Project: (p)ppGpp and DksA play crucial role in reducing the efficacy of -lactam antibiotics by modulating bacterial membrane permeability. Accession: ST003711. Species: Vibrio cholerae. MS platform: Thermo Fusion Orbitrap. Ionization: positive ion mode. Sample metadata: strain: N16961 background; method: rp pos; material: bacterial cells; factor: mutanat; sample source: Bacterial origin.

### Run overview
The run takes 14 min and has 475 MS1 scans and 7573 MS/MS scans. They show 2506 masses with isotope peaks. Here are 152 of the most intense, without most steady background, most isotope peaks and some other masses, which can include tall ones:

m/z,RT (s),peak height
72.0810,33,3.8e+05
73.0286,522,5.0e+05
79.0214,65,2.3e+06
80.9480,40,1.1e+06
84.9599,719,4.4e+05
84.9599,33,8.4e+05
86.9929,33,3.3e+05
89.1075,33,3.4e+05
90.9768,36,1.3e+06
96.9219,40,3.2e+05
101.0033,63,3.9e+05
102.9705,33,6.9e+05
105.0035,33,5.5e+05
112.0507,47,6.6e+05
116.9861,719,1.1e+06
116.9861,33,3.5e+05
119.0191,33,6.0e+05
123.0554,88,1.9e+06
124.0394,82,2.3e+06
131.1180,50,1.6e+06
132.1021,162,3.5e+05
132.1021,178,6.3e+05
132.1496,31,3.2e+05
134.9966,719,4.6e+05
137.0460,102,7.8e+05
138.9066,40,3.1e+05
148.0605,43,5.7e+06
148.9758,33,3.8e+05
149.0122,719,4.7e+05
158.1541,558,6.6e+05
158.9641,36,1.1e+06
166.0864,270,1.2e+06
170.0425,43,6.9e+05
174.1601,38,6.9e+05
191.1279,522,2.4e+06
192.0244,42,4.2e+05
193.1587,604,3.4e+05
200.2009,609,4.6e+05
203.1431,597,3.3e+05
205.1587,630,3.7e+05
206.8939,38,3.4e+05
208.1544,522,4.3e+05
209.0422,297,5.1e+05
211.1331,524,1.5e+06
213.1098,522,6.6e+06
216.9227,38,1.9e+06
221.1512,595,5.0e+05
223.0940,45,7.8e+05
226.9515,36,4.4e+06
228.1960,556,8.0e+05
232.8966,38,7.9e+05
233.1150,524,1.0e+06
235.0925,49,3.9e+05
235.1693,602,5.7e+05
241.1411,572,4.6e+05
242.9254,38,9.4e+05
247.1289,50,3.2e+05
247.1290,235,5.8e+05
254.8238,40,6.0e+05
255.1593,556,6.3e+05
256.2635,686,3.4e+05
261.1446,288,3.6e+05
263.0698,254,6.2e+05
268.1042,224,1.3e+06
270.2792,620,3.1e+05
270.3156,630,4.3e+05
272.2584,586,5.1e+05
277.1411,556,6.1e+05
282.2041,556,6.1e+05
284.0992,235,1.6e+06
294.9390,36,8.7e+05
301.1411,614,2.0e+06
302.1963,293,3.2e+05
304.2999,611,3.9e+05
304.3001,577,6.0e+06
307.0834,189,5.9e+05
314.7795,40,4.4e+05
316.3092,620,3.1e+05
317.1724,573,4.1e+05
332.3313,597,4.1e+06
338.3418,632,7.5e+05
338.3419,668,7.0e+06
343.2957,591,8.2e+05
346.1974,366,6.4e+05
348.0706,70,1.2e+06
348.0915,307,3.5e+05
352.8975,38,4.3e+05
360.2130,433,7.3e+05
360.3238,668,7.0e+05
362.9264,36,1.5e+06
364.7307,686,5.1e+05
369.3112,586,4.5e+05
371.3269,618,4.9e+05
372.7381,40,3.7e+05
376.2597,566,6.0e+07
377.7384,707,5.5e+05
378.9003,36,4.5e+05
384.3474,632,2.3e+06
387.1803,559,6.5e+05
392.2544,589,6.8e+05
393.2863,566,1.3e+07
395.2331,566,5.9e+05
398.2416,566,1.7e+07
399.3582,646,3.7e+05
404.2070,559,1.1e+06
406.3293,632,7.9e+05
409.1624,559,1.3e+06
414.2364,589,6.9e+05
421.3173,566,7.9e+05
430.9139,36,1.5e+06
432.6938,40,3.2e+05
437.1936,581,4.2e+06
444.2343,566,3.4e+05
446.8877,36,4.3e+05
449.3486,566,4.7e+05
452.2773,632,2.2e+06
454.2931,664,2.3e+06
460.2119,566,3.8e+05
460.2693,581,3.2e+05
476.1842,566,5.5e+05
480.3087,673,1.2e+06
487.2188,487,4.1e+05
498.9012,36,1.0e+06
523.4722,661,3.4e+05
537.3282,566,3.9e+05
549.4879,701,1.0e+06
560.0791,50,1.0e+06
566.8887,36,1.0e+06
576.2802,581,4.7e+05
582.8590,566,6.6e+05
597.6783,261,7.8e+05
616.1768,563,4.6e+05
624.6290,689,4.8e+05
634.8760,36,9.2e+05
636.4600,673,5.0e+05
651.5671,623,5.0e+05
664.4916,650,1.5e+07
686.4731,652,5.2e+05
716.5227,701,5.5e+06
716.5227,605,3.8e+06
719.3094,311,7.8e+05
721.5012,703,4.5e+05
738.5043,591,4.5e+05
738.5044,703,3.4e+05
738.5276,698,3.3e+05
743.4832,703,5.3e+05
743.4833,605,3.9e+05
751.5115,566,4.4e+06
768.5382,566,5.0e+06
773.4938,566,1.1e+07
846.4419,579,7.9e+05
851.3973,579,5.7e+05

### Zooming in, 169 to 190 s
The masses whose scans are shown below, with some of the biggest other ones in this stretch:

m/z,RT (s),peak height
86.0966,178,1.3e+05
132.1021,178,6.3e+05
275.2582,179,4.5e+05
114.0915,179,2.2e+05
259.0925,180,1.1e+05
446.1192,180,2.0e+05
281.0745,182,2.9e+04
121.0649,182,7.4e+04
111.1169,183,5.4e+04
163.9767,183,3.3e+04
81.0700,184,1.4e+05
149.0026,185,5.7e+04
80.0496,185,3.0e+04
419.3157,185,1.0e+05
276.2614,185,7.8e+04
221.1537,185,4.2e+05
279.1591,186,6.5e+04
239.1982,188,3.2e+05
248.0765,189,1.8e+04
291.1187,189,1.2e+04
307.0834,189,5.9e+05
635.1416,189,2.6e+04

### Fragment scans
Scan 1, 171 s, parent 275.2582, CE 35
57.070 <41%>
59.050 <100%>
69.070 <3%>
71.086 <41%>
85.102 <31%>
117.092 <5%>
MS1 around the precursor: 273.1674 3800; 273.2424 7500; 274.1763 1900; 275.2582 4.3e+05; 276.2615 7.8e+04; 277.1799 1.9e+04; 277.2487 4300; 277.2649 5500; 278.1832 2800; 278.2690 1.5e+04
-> Ion C16H35O3+, likely [M+H]+ of C16H34O3; structure open.
Peaks: 57.070: C4H9+ | 59.050: C3H7O+ | 71.086: C5H11+ | 85.102: C6H13+ loss of C10H22O3 | 117.092: C6H13O2+ loss of C10H22O
Structure candidates for C16H34O3 [M+H]+, most likely first: 1-(1-decoxypropan-2-yloxy)propan-2-ol, CCCCCCCCCCOCC(C)OCC(C)O, p=11% | CC(C)CCCC(C)CCOCC(C)OCC(C)O (in silico), p=8% | other, p=81%

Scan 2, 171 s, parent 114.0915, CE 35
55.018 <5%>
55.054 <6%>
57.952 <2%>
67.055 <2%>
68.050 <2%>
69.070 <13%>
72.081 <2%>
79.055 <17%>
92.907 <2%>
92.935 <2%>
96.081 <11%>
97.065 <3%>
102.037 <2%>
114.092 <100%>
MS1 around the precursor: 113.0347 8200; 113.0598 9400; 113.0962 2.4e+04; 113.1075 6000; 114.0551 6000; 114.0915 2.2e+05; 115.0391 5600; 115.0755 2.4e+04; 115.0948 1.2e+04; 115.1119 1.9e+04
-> Composition C6H12NO+; not identified further.
Peaks: 55.018: C3H3O+ loss of C3H9N | 55.054: C4H7+ loss of C2H5NO | 67.055: C5H7+ loss of CH5NO | 68.050: C4H6N+ loss of C2H6O | 69.070: C5H9+ loss of CH3NO | 72.081: C4H10N+ loss of C2H2O | 79.055: C6H7+ loss of H2O + NH3 | 96.081: C6H10N+ loss of H2O | 97.065: C6H9O+ loss of NH3 | 114.092: C6H12NO+ (precursor)

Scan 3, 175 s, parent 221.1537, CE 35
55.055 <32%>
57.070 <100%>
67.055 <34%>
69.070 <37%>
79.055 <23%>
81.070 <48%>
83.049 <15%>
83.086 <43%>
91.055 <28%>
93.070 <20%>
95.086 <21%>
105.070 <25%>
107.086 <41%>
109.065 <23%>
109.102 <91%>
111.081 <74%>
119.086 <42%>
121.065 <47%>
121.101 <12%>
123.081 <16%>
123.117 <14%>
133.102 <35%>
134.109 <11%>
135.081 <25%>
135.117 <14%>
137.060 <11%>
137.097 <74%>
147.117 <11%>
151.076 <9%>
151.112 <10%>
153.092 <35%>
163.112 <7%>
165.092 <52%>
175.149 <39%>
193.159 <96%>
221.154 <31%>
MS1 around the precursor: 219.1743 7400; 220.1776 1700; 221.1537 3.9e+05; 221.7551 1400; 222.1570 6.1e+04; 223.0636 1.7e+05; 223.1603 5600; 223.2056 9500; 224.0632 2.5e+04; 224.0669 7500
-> Composition C14H21O2+; not identified further.
Peaks: 55.055: C4H7+ loss of C10H14O2 | 57.070: C4H9+ loss of C10H12O2 | 67.055: C5H7+ loss of C9H14O2 | 69.070: C5H9+ loss of C9H12O2 | 79.055: C6H7+ loss of C8H14O2 | 81.070: C6H9+ loss of C8H12O2 | 83.049: C5H7O+ loss of C9H14O | 83.086: C6H11+ loss of C8H10O2 | 91.055: C7H7+ loss of C7H14O2 | 93.070: C7H9+ loss of C7H12O2 | 95.086: C7H11+ loss of C7H10O2 | 105.070: C8H9+ loss of C6H12O2 | 107.086: C8H11+ loss of C6H10O2 | 109.065: C7H9O+ loss of C7H12O | 109.102: C8H13+ loss of C6H8O2 | 111.081: C7H11O+ loss of C7H10O | 119.086: C9H11+ loss of C5H10O2 | 121.065: C8H9O+ loss of C6H12O | 121.101: C9H13+ loss of C5H8O2 | 123.081: C8H11O+ loss of C6H10O | 123.117: C9H15+ loss of C5H6O2 | 133.102: C10H13+ loss of C4H8O2 | 134.109: C10H14+• | 135.081: C9H11O+ loss of C5H10O | 135.117: C10H15+ loss of C4H6O2 | 137.060: C8H9O2+ loss of C6H12 | 137.097: C9H13O+ loss of C5H8O | 147.117: C11H15+ loss of C3H6O2 | 151.076: C9H11O2+ loss of C5H10 | 151.112: C10H15O+ loss of C4H6O | 153.092: C9H13O2+ loss of C5H8 | 163.112: C11H15O+ loss of C3H6O | 165.092: C10H13O2+ loss of C4H8 | 175.149: C13H19+ loss of CH2O2 | 193.159: C13H21O+ loss of CO | 221.154: C14H21O2+ (precursor)

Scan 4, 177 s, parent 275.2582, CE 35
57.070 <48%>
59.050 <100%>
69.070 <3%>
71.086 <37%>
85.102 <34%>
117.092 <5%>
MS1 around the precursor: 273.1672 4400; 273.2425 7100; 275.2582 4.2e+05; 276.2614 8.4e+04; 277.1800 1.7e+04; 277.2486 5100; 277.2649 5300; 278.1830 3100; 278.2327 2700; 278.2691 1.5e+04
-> Ion C16H35O3+, likely [M+H]+ of C16H34O3; structure open.
Peaks: 57.070: C4H9+ | 59.050: C3H7O+ | 71.086: C5H11+ | 85.102: C6H13+ loss of C10H22O3 | 117.092: C6H13O2+ loss of C10H22O
Structure candidates for C16H34O3 [M+H]+, most likely first: 1-(1-decoxypropan-2-yloxy)propan-2-ol, CCCCCCCCCCOCC(C)OCC(C)O, p=11% | CC(C)CCCC(C)CCOCC(C)OCC(C)O (in silico), p=8% | other, p=81%

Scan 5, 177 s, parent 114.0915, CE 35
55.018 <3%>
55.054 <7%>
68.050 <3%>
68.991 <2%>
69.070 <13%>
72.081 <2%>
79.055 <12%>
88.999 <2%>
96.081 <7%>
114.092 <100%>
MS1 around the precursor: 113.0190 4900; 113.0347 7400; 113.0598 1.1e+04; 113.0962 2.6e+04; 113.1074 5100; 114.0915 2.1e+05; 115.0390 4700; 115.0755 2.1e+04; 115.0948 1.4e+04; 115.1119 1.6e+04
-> Composition C6H12NO+; not identified further.
Peaks: 55.018: C3H3O+ loss of C3H9N | 55.054: C4H7+ loss of C2H5NO | 68.050: C4H6N+ loss of C2H6O | 69.070: C5H9+ loss of CH3NO | 72.081: C4H10N+ loss of C2H2O | 79.055: C6H7+ loss of H2O + NH3 | 96.081: C6H10N+ loss of H2O | 114.092: C6H12NO+ (precursor)

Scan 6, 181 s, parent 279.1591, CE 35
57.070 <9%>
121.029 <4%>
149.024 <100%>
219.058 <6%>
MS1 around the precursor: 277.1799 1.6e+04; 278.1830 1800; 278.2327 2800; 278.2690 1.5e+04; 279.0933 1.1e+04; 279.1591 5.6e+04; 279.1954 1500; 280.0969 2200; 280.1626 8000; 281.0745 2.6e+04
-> [M+H]+ of C16H22O4; probably Dibutyl phthalate, CCCCOC(=O)c1ccccc1C(=O)OCCCC or a near isomer. Class: Benzene and substituted derivatives.
Peaks: 57.070: C4H9+ | 149.024: C8H5O3+ loss of C8H18O

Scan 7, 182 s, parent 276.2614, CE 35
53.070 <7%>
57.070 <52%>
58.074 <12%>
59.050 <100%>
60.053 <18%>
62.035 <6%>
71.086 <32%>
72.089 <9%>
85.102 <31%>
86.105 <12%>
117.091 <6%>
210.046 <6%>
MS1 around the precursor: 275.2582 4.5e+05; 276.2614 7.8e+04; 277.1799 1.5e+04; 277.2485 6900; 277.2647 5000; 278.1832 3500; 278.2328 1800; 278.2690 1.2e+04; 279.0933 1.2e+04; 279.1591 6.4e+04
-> Ion C16H35O3+, likely [M+H]+ of C16H34O3; structure open. What was isolated is the M+1 isotope of that ion.

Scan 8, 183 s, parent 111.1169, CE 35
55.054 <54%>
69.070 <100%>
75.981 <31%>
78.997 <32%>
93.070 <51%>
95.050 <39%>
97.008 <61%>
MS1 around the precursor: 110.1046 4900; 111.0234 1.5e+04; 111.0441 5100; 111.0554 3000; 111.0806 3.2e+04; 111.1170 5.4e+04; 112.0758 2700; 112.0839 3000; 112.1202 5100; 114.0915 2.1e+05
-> Composition C8H15+; not identified further. The spectrum may be mixed.

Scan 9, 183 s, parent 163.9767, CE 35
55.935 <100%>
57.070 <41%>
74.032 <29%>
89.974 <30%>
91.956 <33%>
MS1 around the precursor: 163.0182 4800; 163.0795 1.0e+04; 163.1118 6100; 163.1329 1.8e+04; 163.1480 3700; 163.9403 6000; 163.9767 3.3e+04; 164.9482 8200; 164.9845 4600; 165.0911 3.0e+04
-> Likely inorganic or metal-containing ion.

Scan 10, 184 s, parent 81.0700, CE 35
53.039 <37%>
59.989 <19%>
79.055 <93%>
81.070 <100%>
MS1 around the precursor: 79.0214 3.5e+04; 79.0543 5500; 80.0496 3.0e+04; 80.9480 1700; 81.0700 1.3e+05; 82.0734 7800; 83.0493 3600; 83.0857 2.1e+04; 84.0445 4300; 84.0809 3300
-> Tentative composition C6H9+.

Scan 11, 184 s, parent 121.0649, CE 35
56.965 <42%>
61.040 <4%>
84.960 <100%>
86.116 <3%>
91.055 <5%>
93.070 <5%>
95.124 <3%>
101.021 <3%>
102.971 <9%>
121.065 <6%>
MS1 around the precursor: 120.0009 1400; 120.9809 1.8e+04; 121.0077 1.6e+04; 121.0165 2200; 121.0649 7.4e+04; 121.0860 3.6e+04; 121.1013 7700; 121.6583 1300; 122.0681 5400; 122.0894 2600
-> Tentative composition C8H9O+. This spectrum alone may not be enough to confirm it. Much of the strong signal is not assigned to this ion. The spectrum may be mixed.

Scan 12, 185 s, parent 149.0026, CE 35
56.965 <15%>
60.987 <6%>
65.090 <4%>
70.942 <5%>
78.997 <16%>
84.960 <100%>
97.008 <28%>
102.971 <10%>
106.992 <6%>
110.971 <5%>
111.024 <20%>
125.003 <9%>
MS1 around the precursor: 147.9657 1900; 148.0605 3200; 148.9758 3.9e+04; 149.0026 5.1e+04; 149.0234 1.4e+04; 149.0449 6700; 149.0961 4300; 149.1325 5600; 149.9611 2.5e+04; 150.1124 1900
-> Probably not a sample metabolite as such: calcium adduct ion, CaC5H5N2O+. The spectrum may be mixed.

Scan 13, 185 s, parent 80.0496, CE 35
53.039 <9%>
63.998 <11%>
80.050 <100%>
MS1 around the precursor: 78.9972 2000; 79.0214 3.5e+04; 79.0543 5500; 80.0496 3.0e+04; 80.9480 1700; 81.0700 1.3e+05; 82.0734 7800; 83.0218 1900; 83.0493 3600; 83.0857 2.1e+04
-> Tentative composition C5H6N+.

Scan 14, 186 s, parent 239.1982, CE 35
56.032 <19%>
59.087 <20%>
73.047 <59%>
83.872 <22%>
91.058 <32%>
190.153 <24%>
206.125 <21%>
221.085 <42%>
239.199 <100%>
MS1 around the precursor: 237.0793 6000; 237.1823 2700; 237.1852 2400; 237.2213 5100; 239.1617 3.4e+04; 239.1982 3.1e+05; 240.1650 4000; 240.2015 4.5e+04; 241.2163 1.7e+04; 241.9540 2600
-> Likely siloxane background ion. This scan alone may not settle the call.

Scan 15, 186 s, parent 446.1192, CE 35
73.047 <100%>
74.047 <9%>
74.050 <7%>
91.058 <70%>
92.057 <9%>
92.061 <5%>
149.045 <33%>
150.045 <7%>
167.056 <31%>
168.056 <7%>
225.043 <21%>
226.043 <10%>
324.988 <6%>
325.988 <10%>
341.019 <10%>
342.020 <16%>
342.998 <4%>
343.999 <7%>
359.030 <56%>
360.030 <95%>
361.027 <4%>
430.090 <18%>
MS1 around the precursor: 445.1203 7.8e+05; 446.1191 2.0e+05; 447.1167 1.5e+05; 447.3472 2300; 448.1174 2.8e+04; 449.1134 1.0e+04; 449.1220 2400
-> Likely siloxane background ion.

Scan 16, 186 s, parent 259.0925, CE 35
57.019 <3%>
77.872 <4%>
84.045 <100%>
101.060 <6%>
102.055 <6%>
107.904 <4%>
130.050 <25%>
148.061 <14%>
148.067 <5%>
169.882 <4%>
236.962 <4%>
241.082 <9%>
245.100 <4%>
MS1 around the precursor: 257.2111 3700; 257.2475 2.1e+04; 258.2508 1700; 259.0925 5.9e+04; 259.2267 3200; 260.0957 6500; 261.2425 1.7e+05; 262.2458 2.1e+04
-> [M+H-H2O]+ of C10H16N2O7; a weak lead is Glu-glu, NC(CCC(=O)O)C(=O)NC(CCC(=O)O)C(=O)O or something close to it. Class: Carboxylic acids and derivatives.
Peaks: 84.045: C4H6NO+ loss of C6H9NO5 | 101.060: C5H9O2+ loss of C5H6N2O4 | 102.055: C4H8NO2+ loss of C6H7NO4 | 130.050: C5H8NO3+ loss of C5H7NO3 | 148.061: C5H10NO4+ loss of C5H5NO2 | 241.082: C10H13N2O5+ loss of H2O

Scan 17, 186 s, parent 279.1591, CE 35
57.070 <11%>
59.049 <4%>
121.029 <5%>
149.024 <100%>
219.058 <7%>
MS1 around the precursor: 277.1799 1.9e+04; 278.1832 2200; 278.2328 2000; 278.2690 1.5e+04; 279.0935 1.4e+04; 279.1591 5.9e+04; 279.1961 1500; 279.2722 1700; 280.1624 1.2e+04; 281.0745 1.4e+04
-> [M+H]+ of C16H22O4; probably Dibutyl phthalate, CCCCOC(=O)c1ccccc1C(=O)OCCCC or a near isomer. Class: Benzene and substituted derivatives.
Peaks: 57.070: C4H9+ | 121.029: C7H5O2+ loss of C9H18O2 | 149.024: C8H5O3+ loss of C8H18O

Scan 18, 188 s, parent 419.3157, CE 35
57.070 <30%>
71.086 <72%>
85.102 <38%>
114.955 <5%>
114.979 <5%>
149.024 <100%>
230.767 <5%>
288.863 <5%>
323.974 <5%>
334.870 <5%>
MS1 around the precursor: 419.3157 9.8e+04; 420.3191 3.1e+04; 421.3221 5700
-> Formula candidates: C26H43O4+, score 0.88. If right, neutral C26H42O4, [M+H]+. Under C26H43O4+: assigned ions: 149.024 C8H5O3+, 85.102 C6H13+, 71.086 C5H11+, 57.070 C4H9+. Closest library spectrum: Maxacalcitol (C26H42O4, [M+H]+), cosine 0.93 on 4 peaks; too weak to name it.

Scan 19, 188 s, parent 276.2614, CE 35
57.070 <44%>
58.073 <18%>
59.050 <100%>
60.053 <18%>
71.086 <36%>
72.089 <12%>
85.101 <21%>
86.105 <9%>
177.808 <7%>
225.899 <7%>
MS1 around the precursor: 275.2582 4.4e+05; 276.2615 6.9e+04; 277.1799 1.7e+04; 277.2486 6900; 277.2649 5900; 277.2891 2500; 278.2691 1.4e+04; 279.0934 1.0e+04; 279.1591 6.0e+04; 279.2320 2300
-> Ion C16H35O3+, likely [M+H]+ of C16H34O3; structure open. What was isolated is the M+1 isotope of that ion.

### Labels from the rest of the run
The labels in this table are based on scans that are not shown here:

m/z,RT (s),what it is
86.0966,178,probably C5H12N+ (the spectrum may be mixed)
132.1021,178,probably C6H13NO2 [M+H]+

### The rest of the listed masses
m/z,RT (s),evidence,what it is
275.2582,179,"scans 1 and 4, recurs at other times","probably C16H34O3 [M+H]+ (perhaps background, or a peak's tail)"
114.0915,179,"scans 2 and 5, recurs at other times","C6H12NO+ (perhaps background, or a peak's tail)"
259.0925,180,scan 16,"tentatively Glu-glu or an isomer, C10H16N2O7 [M+H-H2O]+"
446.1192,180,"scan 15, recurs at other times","probably a siloxane background ion (perhaps background, or a peak's tail)"
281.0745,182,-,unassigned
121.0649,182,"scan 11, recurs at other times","tentatively C8H9O+ (the spectrum may be mixed) (perhaps background, or a peak's tail)"
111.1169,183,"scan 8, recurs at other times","probably C8H15+ (the spectrum may be mixed) (perhaps background, or a peak's tail)"
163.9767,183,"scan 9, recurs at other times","probably an inorganic or metal-containing ion (perhaps background, or a peak's tail)"
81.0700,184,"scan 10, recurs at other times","tentatively C6H9+ (perhaps background, or a peak's tail)"
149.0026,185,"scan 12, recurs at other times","probably a calcium adduct ion (perhaps background, or a peak's tail)"
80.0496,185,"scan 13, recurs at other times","tentatively C5H6N+ (perhaps background, or a peak's tail)"
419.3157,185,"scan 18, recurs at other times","unassigned (perhaps background, or a peak's tail)"
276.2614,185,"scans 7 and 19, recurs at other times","perhaps an isotope peak of C16H35O3+ (perhaps background, or a peak's tail)"
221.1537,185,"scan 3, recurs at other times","C14H21O2+ (perhaps background, or a peak's tail)"
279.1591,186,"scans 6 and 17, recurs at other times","likely Dibutyl phthalate or an isomer, C16H22O4 [M+H]+, usually a lab contaminant (perhaps background, or a peak's tail)"
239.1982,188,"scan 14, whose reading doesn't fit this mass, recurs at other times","unassigned (perhaps background, or a peak's tail)"
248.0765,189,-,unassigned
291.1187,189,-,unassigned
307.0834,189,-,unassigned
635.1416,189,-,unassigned